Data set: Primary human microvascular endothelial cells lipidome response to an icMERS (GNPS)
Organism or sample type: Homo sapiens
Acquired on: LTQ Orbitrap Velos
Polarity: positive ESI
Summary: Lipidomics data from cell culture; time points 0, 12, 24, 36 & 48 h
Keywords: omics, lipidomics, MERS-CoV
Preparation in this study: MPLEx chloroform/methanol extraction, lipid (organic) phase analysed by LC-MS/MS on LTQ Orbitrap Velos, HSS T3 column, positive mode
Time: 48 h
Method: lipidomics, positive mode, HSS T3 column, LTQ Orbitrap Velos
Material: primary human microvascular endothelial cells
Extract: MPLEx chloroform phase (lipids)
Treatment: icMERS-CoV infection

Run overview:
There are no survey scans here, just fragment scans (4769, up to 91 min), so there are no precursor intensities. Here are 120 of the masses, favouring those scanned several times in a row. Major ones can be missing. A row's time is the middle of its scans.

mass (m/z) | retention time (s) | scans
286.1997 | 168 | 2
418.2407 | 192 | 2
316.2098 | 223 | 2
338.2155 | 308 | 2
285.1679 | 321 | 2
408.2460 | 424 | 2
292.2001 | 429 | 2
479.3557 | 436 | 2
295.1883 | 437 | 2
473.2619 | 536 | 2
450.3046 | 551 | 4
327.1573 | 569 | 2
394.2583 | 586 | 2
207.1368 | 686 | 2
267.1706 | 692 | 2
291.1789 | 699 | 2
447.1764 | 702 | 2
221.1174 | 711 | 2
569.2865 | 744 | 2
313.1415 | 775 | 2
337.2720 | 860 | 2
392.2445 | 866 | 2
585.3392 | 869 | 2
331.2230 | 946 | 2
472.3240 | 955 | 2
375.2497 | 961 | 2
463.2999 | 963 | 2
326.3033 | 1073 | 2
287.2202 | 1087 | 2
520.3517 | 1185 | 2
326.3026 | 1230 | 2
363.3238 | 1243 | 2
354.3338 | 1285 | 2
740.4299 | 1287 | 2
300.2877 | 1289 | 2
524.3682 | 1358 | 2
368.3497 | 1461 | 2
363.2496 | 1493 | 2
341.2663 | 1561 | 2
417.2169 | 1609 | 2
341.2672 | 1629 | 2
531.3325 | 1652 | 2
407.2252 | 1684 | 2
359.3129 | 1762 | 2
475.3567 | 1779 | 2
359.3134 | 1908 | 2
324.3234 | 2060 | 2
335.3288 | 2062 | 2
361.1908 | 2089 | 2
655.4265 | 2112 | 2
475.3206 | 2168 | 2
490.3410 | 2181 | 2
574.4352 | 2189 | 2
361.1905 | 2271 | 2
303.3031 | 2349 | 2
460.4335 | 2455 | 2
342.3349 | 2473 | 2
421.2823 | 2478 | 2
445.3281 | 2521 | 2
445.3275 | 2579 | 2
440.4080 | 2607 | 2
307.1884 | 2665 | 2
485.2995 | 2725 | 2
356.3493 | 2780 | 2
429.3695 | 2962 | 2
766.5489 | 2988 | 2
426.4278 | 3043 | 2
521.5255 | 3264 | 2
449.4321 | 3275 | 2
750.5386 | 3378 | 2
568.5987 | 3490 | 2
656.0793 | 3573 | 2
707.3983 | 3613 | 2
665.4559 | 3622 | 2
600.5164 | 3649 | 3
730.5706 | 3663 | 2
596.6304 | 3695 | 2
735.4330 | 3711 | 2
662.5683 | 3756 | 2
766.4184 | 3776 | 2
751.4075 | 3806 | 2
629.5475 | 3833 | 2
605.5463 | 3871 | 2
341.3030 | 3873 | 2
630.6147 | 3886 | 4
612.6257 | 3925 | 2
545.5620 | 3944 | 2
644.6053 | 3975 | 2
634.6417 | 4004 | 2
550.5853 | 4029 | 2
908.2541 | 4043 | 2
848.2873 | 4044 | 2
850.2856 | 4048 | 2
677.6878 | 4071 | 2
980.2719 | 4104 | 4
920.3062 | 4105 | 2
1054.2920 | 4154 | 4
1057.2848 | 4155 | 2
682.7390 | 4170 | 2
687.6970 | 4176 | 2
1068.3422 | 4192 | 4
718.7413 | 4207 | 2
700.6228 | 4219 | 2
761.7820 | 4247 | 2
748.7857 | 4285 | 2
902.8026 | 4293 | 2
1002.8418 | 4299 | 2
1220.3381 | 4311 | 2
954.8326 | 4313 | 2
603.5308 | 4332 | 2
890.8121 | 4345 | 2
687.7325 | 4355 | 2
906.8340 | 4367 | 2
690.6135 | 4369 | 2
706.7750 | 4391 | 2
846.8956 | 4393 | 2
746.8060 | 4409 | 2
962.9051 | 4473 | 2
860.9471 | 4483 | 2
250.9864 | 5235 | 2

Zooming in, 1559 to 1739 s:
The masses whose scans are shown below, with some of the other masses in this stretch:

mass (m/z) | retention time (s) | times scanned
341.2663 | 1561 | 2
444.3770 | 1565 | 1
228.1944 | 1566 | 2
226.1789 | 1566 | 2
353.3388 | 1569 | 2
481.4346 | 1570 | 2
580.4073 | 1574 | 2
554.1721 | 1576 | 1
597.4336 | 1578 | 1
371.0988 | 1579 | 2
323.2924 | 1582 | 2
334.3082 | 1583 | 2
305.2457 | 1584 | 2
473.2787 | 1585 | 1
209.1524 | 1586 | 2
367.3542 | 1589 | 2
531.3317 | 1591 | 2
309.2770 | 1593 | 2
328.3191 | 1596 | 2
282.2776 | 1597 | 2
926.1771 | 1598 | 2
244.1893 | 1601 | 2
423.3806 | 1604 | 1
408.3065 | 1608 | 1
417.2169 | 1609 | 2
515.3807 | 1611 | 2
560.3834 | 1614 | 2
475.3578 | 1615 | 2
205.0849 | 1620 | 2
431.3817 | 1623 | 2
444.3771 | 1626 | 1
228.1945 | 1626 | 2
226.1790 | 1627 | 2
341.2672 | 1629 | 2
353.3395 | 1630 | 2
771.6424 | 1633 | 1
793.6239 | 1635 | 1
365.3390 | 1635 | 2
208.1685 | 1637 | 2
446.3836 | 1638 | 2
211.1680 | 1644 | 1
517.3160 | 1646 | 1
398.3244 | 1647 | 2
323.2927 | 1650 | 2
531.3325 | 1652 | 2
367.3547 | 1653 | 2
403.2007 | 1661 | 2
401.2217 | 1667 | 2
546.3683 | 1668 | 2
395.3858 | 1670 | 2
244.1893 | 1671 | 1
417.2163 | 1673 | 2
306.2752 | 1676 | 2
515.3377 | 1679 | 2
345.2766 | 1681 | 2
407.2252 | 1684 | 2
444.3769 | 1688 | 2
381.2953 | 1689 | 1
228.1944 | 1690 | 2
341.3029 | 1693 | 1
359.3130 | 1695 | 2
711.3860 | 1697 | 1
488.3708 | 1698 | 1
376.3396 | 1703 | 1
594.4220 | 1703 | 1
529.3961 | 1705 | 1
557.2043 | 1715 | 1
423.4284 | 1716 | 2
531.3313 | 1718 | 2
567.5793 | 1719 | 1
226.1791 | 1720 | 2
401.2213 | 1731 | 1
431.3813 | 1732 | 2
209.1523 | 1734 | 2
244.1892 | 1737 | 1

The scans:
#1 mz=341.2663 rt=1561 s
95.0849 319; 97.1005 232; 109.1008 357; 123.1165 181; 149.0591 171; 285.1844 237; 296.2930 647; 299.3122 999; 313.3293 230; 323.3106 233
The ion is C20H37O4+. This ion alone may not settle the call.

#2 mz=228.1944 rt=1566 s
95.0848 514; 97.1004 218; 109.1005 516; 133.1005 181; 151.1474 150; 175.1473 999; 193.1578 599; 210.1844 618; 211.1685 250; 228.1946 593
The ion is C13H26NO2+. Confidence 1.00.
Fragment ions:
95.0848 C7H11+
97.1004 C7H13+
109.1005 C8H13+
133.1005 C10H13+
151.1474 C11H19+ (loss of C2H7NO2)
175.1473 C13H19+ (loss of 2 H2O + NH3)
193.1578 C13H21O+ (loss of H2O + NH3)
210.1844 C13H24NO+ (loss of H2O)
211.1685 C13H23O2+ (loss of NH3)
228.1946 C13H26NO2+ precursor

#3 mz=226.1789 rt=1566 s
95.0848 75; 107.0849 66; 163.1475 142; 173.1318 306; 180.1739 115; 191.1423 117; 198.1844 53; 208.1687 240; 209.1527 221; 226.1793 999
The ion is C13H24NO2+. Confidence 1.00.
Fragment ions:
95.0848 C7H11+
107.0849 C8H11+
163.1475 C12H19+ (loss of CH5NO2)
173.1318 C13H17+ (loss of 2 H2O + NH3)
180.1739 C12H22N+ (loss of CH2O2)
191.1423 C13H19O+ (loss of H2O + NH3)
198.1844 C12H24NO+ (loss of CO)
208.1687 C13H22NO+ (loss of H2O)
209.1527 C13H21O2+ (loss of NH3)
226.1793 C13H24NO2+ precursor

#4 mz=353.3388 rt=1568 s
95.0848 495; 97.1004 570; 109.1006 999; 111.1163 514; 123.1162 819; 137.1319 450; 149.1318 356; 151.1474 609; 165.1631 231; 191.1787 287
C23H45O2+; most likely C23H44O2 as [M+H]+. No structure assigned. Confidence 0.92.
Fragment ions:
95.0848 C7H11+
97.1004 C7H13+
109.1006 C8H13+
111.1163 C8H15+
123.1162 C9H15+
137.1319 C10H17+
149.1318 C11H17+
151.1474 C11H19+
165.1631 C12H21+
191.1787 C14H23+

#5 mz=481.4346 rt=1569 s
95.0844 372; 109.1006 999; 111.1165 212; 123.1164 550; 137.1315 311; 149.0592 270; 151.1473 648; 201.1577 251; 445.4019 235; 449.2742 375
Candidate ion formulas, none certain: C29H57N2O3+, score 0.73. Top candidate: [M+H]+ of C29H56N2O3. Assuming C29H57N2O3+: assigned product ions: 151.1473 C11H19+, 149.0592 C9H9O2+, 137.1315 C10H17+, 123.1164 C9H15+, 111.1165 C8H15+, 109.1006 C8H13+, 95.0844 C7H11+.

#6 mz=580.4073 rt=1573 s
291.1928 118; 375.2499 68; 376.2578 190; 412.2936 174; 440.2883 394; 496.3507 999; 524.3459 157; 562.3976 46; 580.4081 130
Ion formula probably C35H54N3O4+. Confidence 0.61.
Fragment ions:
376.2578 C21H34N3O3+
412.2936 C25H38N3O2+
440.2883 C26H38N3O3+
496.3507 C30H46N3O3+ (loss of C5H8O)
524.3459 C31H46N3O4+ (loss of C4H8)
562.3976 C35H52N3O3+ (loss of H2O)
580.4081 C35H54N3O4+ precursor

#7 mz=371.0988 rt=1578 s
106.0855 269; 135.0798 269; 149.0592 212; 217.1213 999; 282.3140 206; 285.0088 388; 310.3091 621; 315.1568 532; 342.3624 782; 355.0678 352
Low-mass fragments fit 135.0798 C9H11O+, 106.0855 C4H12NO2+.

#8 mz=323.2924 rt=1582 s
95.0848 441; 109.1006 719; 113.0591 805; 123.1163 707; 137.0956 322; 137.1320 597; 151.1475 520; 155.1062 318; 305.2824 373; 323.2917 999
C21H39O2+; most likely C21H38O2 as [M+H]+. No structure assigned. Confidence 0.81.
Chance of each structure for C21H38O2 [M+H]+:
0.16 3-Hexadecyl-5-methylfuran-2(5H)-one, CCCCCCCCCCCCCCCCC1=CC(C)OC1=O
0.84 not listed
Fragment ions:
95.0848 C7H11+
109.1006 C8H13+
113.0591 C6H9O2+
123.1163 C9H15+
137.0956 C9H13O+
137.1320 C10H17+
151.1475 C11H19+
155.1062 C9H15O2+
305.2824 C21H37O+ (loss of H2O)
323.2917 C21H39O2+ precursor

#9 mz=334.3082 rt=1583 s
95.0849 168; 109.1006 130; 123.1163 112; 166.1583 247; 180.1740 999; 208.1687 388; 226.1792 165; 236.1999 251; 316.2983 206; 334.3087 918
The ion is C22H40NO+. Confidence 0.96.
Fragment ions:
95.0849 C7H11+
109.1006 C8H13+
123.1163 C9H15+
166.1583 C11H20N+
180.1740 C12H22N+
208.1687 C13H22NO+
236.1999 C15H26NO+ (loss of C7H14)
316.2983 C22H38N+ (loss of H2O)
334.3087 C22H40NO+ precursor

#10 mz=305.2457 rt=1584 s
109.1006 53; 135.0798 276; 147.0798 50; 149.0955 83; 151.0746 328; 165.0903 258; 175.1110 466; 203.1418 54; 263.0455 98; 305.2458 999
The ion is C20H33O2+. Confidence 1.00.
Fragment ions:
109.1006 C8H13+
135.0798 C9H11O+
147.0798 C10H11O+
149.0955 C10H13O+
151.0746 C9H11O2+
165.0903 C10H13O2+
175.1110 C12H15O+
203.1418 C14H19O+
305.2458 C20H33O2+ precursor

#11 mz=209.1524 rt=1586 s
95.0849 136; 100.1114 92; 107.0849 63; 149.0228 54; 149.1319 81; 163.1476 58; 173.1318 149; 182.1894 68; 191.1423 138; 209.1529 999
C13H21O2+; most likely C13H20O2 as [M+H]+. No structure assigned. Confidence 0.75.
Fragment ions:
95.0849 C7H11+
107.0849 C8H11+
149.1319 C11H17+ (loss of C2H4O2)
163.1476 C12H19+ (loss of CH2O2)
173.1318 C13H17+ (loss of 2 H2O)
191.1423 C13H19O+ (loss of H2O)
209.1529 C13H21O2+ precursor

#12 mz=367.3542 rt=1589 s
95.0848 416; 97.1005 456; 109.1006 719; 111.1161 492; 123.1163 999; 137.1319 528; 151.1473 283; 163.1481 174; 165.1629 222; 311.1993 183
C24H47O2+; most likely C24H46O2 as [M+H]+. No structure assigned. Confidence 0.95.
Fragment ions:
95.0848 C7H11+
97.1005 C7H13+
109.1006 C8H13+
111.1161 C8H15+
123.1163 C9H15+
137.1319 C10H17+
151.1473 C11H19+
163.1481 C12H19+
165.1629 C12H21+

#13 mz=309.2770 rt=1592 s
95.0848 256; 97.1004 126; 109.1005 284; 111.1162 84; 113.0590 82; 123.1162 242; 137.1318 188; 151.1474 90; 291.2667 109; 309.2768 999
The ion is C20H37O2+. Confidence 1.00.
Fragment ions:
95.0848 C7H11+
97.1004 C7H13+
109.1005 C8H13+
111.1162 C8H15+
113.0590 C6H9O2+
123.1162 C9H15+
137.1318 C10H17+
151.1474 C11H19+
291.2667 C20H35O+ (loss of H2O)
309.2768 C20H37O2+ precursor

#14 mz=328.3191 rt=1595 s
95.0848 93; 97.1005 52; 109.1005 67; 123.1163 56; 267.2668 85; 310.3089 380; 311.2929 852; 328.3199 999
[M+H]+ of C20H41NO2; probably NAE 18:0, CCCCCCCCCCCCCCCCCC(=O)NCCO or a near isomer. Confidence 0.70. Class: Organonitrogen compounds.
Fragment ions:
95.0848 C7H11+
97.1005 C7H13+
109.1005 C8H13+
123.1163 C9H15+
267.2668 C18H35O+ (loss of C2H7NO)
310.3089 C20H40NO+ (loss of H2O)
311.2929 C20H39O2+ (loss of NH3)
328.3199 C20H42NO2+ precursor

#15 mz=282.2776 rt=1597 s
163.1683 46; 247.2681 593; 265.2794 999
The ion is C18H36NO+. A better scan would help confirm this. Much of the strong signal is not assigned to this ion.

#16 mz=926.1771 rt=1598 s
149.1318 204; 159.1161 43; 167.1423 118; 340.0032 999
Low-mass fragments fit 167.1423 C11H19O+, 149.1318 C11H17+.

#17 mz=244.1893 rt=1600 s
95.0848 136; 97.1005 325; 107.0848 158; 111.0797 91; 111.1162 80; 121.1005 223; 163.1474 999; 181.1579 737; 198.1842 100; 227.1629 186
The ion is C13H26NO3+. Confidence 1.00.
Fragment ions:
95.0848 C7H11+
97.1005 C7H13+
107.0848 C8H11+
111.0797 C7H11O+
111.1162 C8H15+
121.1005 C9H13+
163.1474 C12H19+
181.1579 C12H21O+ (loss of CH5NO2)
198.1842 C12H24NO+ (loss of CH2O2)
227.1629 C13H23O3+ (loss of NH3)

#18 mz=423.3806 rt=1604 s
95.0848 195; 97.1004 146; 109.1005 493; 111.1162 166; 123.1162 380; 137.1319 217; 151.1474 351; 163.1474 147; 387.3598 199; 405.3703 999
The ion is C27H51O3+. Confidence 0.93.
Fragment ions:
95.0848 C7H11+
97.1004 C7H13+
109.1005 C8H13+
111.1162 C8H15+
123.1162 C9H15+
137.1319 C10H17+
151.1474 C11H19+
163.1474 C12H19+
387.3598 C27H47O+ (loss of 2 H2O)
405.3703 C27H49O2+ (loss of H2O)

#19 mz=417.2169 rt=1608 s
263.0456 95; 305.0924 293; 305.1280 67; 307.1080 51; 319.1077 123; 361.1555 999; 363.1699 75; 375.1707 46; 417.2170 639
Losses from the precursor: C4H8 to 361.1555. Candidate ion formulas, none certain: C24H34O4P+, score 0.71. Top candidate: [M+H]+ of C24H33O4P. Assuming C24H34O4P+: fragments: 375.1707 C21H28O4P+, 363.1699 C20H28O4P+, 361.1555 C20H26O4P+, 319.1077 C17H20O4P+, 307.1080 C16H20O4P+, 305.1280 C17H22O3P+, 305.0924 C16H18O4P+, 263.0456 C13H12O4P+.

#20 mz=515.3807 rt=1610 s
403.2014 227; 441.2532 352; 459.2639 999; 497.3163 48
Ion formula probably C31H51N2O4+. A better scan would help confirm this. Much of the strong signal is not assigned to this ion.

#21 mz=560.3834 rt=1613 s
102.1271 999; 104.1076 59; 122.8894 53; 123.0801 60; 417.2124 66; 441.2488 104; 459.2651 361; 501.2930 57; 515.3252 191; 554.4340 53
Losses from the precursor: C2H7N to 515.3252. Low-mass fragments fit 123.0801 C8H11O+, 102.1271 C6H16N+.

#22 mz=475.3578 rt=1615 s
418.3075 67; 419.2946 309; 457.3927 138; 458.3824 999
Ion formula probably C29H48NO4+. The selected precursor is its M+1 isotope peak.

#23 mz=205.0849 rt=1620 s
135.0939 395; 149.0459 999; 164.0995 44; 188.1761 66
Ion formula probably C12H13O3+. A better scan would help confirm this. Much of the strong signal is not assigned to this ion.

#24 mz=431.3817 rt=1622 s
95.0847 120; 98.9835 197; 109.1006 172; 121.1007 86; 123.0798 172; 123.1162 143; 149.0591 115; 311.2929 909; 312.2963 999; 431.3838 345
Low-mass fragments fit 123.1162 C9H15+, 123.0798 C8H11O+, 121.1007 C9H13+, 109.1006 C8H13+, 95.0847 C7H11+.

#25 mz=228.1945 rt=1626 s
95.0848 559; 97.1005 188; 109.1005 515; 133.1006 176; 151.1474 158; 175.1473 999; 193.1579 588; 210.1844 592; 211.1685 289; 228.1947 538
The ion is C13H26NO2+. Confidence 1.00. Class: Fatty Acyls.
Fragment ions:
95.0848 C7H11+
97.1005 C7H13+
109.1005 C8H13+
133.1006 C10H13+
151.1474 C11H19+ (loss of C2H7NO2)
175.1473 C13H19+ (loss of 2 H2O + NH3)
193.1579 C13H21O+ (loss of H2O + NH3)
210.1844 C13H24NO+ (loss of H2O)
211.1685 C13H23O2+ (loss of NH3)
228.1947 C13H26NO2+ precursor

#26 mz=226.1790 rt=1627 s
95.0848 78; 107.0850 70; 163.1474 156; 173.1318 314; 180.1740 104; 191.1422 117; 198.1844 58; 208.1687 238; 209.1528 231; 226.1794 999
The ion is C13H24NO2+. Confidence 1.00.
Fragment ions:
95.0848 C7H11+
107.0850 C8H11+
163.1474 C12H19+ (loss of CH5NO2)
173.1318 C13H17+ (loss of 2 H2O + NH3)
180.1740 C12H22N+ (loss of CH2O2)
191.1422 C13H19O+ (loss of H2O + NH3)
198.1844 C12H24NO+ (loss of CO)
208.1687 C13H22NO+ (loss of H2O)
209.1528 C13H21O2+ (loss of NH3)
226.1794 C13H24NO2+ precursor

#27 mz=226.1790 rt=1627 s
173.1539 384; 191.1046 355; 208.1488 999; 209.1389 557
Ion formula probably C13H24NO2+. A better scan would help confirm this. Much of the strong signal is not assigned to this ion.

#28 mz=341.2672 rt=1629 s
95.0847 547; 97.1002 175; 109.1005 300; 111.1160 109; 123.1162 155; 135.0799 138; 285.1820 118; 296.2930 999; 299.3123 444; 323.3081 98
Low-mass fragments fit 135.0799 C9H11O+, 123.1162 C9H15+, 111.1160 C8H15+, 109.1005 C8H13+, 97.1002 C7H13+, 95.0847 C7H11+.

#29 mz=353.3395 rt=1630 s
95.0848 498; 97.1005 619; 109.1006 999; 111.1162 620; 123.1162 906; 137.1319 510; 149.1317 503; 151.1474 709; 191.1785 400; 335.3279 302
C23H45O2+; most likely C23H44O2 as [M+H]+. No structure assigned. Confidence 0.91.
Fragment ions:
95.0848 C7H11+
97.1005 C7H13+
109.1006 C8H13+
111.1162 C8H15+
123.1162 C9H15+
137.1319 C10H17+
149.1317 C11H17+
151.1474 C11H19+
191.1785 C14H23+
335.3279 C23H43O+ (loss of H2O)

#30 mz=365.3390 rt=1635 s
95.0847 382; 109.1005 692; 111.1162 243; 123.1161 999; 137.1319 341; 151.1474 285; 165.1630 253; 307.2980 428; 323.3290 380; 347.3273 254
The ion is C24H45O2+. Confidence 0.99.
Fragment ions:
95.0847 C7H11+
109.1005 C8H13+
111.1162 C8H15+
123.1161 C9H15+
137.1319 C10H17+
151.1474 C11H19+
165.1630 C12H21+
307.2980 C21H39O+ (loss of C3H6O)
323.3290 C22H43O+ (loss of C2H2O)

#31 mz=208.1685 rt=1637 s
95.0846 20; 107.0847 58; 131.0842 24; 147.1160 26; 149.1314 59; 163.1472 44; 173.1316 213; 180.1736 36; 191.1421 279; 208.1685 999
The ion is C13H22NO+. Confidence 0.99.
Fragment ions:
95.0846 C7H11+
107.0847 C8H11+
131.0842 C10H11+
147.1160 C11H15+ (loss of C2H7NO)
149.1314 C11H17+ (loss of C2H5NO)
163.1472 C12H19+ (loss of CH3NO)
173.1316 C13H17+ (loss of H2O + NH3)
180.1736 C12H22N+ (loss of CO)
191.1421 C13H19O+ (loss of NH3)
208.1685 C13H22NO+ precursor

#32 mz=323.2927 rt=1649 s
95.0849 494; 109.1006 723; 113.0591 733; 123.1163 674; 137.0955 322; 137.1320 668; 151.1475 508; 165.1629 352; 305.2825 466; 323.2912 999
C21H39O2+; most likely C21H38O2 as [M+H]+. No structure assigned. Confidence 0.81.
Chance of each structure for C21H38O2 [M+H]+:
0.16 3-Hexadecyl-5-methylfuran-2(5H)-one, CCCCCCCCCCCCCCCCC1=CC(C)OC1=O
0.84 not listed
Fragment ions:
95.0849 C7H11+
109.1006 C8H13+
113.0591 C6H9O2+
123.1163 C9H15+
137.0955 C9H13O+
137.1320 C10H17+
151.1475 C11H19+
165.1629 C12H21+
305.2825 C21H37O+ (loss of H2O)
323.2912 C21H39O2+ precursor

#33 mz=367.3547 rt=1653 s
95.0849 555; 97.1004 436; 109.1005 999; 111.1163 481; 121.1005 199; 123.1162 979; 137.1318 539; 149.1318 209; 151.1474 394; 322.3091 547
C24H47O2+; most likely C24H46O2 as [M+H]+. No structure assigned. Confidence 0.94.
Fragment ions:
95.0849 C7H11+
97.1004 C7H13+
109.1005 C8H13+
111.1163 C8H15+
121.1005 C9H13+
123.1162 C9H15+
137.1318 C10H17+
149.1318 C11H17+
151.1474 C11H19+

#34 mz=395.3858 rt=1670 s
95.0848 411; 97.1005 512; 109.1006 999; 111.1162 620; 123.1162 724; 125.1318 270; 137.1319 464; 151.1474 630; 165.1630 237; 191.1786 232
C26H51O2+; most likely C26H50O2 as [M+H]+. No structure assigned. Confidence 0.80.
Fragment ions:
95.0848 C7H11+
97.1005 C7H13+
109.1006 C8H13+
111.1162 C8H15+
123.1162 C9H15+
125.1318 C9H17+
137.1319 C10H17+
151.1474 C11H19+
165.1630 C12H21+
191.1786 C14H23+

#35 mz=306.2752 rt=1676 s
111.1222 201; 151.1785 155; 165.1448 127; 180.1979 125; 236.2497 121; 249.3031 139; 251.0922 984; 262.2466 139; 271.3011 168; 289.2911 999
Ion formula probably C18H37NNaO+. This ion alone may not settle the call. Much of the strong signal is not assigned to this ion.

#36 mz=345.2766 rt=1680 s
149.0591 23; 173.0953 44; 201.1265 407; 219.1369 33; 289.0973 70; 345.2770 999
The ion is C23H37O2+. Confidence 0.97.
Fragment ions:
149.0591 C9H9O2+
173.0953 C12H13O+
201.1265 C14H17O+
219.1369 C14H19O2+
345.2770 C23H37O2+ precursor

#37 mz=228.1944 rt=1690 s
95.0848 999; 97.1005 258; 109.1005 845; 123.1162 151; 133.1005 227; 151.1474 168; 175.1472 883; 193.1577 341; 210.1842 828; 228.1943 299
The ion is C13H26NO2+. Confidence 1.00.
Fragment ions:
95.0848 C7H11+
97.1005 C7H13+
109.1005 C8H13+
123.1162 C9H15+
133.1005 C10H13+
151.1474 C11H19+ (loss of C2H7NO2)
175.1472 C13H19+ (loss of 2 H2O + NH3)
193.1577 C13H21O+ (loss of H2O + NH3)
210.1842 C13H24NO+ (loss of H2O)
228.1943 C13H26NO2+ precursor

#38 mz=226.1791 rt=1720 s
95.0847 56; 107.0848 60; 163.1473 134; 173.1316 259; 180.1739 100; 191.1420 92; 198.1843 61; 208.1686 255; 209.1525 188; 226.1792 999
The ion is C13H24NO2+. Confidence 1.00.
Fragment ions:
95.0847 C7H11+
107.0848 C8H11+
163.1473 C12H19+ (loss of CH5NO2)
173.1316 C13H17+ (loss of 2 H2O + NH3)
180.1739 C12H22N+ (loss of CH2O2)
191.1420 C13H19O+ (loss of H2O + NH3)
198.1843 C12H24NO+ (loss of CO)
208.1686 C13H22NO+ (loss of H2O)
209.1525 C13H21O2+ (loss of NH3)
226.1792 C13H24NO2+ precursor

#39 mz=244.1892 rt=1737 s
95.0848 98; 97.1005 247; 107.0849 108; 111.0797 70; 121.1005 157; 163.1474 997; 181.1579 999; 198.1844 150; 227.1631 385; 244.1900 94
The ion is C13H26NO3+. Confidence 1.00.
Fragment ions:
95.0848 C7H11+
97.1005 C7H13+
107.0849 C8H11+
111.0797 C7H11O+
121.1005 C9H13+
163.1474 C12H19+
181.1579 C12H21O+ (loss of CH5NO2)
198.1844 C12H24NO+ (loss of CH2O2)
227.1631 C13H23O3+ (loss of NH3)
244.1900 C13H26NO3+ precursor

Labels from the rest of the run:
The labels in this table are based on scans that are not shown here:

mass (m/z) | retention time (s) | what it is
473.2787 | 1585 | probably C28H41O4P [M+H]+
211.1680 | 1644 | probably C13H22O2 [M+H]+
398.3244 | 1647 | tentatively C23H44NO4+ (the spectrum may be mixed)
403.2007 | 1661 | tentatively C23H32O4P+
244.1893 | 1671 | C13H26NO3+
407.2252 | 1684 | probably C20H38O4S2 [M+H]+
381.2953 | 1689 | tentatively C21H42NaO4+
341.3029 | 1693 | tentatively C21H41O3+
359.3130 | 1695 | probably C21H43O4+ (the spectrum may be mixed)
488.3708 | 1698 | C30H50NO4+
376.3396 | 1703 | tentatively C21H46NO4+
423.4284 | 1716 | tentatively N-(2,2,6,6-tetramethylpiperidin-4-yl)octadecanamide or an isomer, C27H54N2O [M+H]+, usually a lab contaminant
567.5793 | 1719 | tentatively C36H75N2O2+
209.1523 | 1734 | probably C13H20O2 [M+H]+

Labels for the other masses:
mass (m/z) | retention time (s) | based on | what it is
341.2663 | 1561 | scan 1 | probably C20H37O4+
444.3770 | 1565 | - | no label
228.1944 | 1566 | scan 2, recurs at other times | C13H26NO2+ (perhaps background, or a peak's tail)
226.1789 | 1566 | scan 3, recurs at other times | C13H24NO2+ (perhaps background, or a peak's tail)
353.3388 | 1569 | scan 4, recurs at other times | probably C23H44O2 [M+H]+ (perhaps background, or a peak's tail)
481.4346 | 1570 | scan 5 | no label
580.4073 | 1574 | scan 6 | tentatively C35H54N3O4+
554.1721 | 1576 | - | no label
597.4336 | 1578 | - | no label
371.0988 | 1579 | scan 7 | no label
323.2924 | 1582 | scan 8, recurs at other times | probably C21H38O2 [M+H]+ (perhaps background, or a peak's tail)
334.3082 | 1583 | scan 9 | C22H40NO+
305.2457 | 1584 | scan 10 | C20H33O2+
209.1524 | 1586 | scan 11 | probably C13H20O2 [M+H]+
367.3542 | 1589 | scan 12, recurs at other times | probably C24H46O2 [M+H]+ (perhaps background, or a peak's tail)
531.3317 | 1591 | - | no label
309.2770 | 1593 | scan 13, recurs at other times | C20H37O2+ (perhaps background, or a peak's tail)
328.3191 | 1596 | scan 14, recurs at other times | likely NAE 18:0 or an isomer, C20H41NO2 [M+H]+ (perhaps background, or a peak's tail)
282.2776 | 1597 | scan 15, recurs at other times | probably C18H36NO+ (the spectrum may be mixed) (perhaps background, or a peak's tail)
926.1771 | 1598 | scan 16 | no label
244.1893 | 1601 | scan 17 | C13H26NO3+
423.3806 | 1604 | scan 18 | C27H51O3+
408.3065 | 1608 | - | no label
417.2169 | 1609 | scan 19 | no label
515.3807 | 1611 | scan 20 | tentatively C31H51N2O4+ (the spectrum may be mixed)
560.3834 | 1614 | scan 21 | no label
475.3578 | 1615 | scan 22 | perhaps an isotope peak of C29H48NO4+
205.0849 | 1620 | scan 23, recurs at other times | tentatively C12H13O3+ (the spectrum may be mixed) (perhaps background, or a peak's tail)
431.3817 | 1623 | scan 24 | no label
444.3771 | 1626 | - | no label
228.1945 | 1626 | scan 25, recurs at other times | C13H26NO2+ (perhaps background, or a peak's tail)
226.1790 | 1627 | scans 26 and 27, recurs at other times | C13H24NO2+ (perhaps background, or a peak's tail)
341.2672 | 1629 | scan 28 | no label
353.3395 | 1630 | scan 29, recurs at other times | probably C23H44O2 [M+H]+ (perhaps background, or a peak's tail)
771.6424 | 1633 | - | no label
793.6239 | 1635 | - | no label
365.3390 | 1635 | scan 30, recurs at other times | C24H45O2+ (perhaps background, or a peak's tail)
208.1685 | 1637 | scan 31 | C13H22NO+
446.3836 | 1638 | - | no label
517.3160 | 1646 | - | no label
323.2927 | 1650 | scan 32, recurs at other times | probably C21H38O2 [M+H]+ (perhaps background, or a peak's tail)
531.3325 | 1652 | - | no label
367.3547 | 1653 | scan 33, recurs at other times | probably C24H46O2 [M+H]+ (perhaps background, or a peak's tail)
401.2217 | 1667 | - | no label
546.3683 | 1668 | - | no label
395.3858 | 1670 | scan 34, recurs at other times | probably C26H50O2 [M+H]+ (perhaps background, or a peak's tail)
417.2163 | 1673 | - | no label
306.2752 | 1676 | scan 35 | tentatively C18H37NNaO+ (the spectrum may be mixed)
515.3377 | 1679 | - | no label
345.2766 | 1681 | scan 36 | C23H37O2+
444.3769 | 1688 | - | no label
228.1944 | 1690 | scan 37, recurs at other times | C13H26NO2+ (perhaps background, or a peak's tail)
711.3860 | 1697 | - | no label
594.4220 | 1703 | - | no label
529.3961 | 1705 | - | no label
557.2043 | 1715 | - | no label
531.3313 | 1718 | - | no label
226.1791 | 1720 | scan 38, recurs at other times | C13H24NO2+ (perhaps background, or a peak's tail)
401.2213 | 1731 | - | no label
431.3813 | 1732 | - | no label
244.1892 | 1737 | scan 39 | C13H26NO3+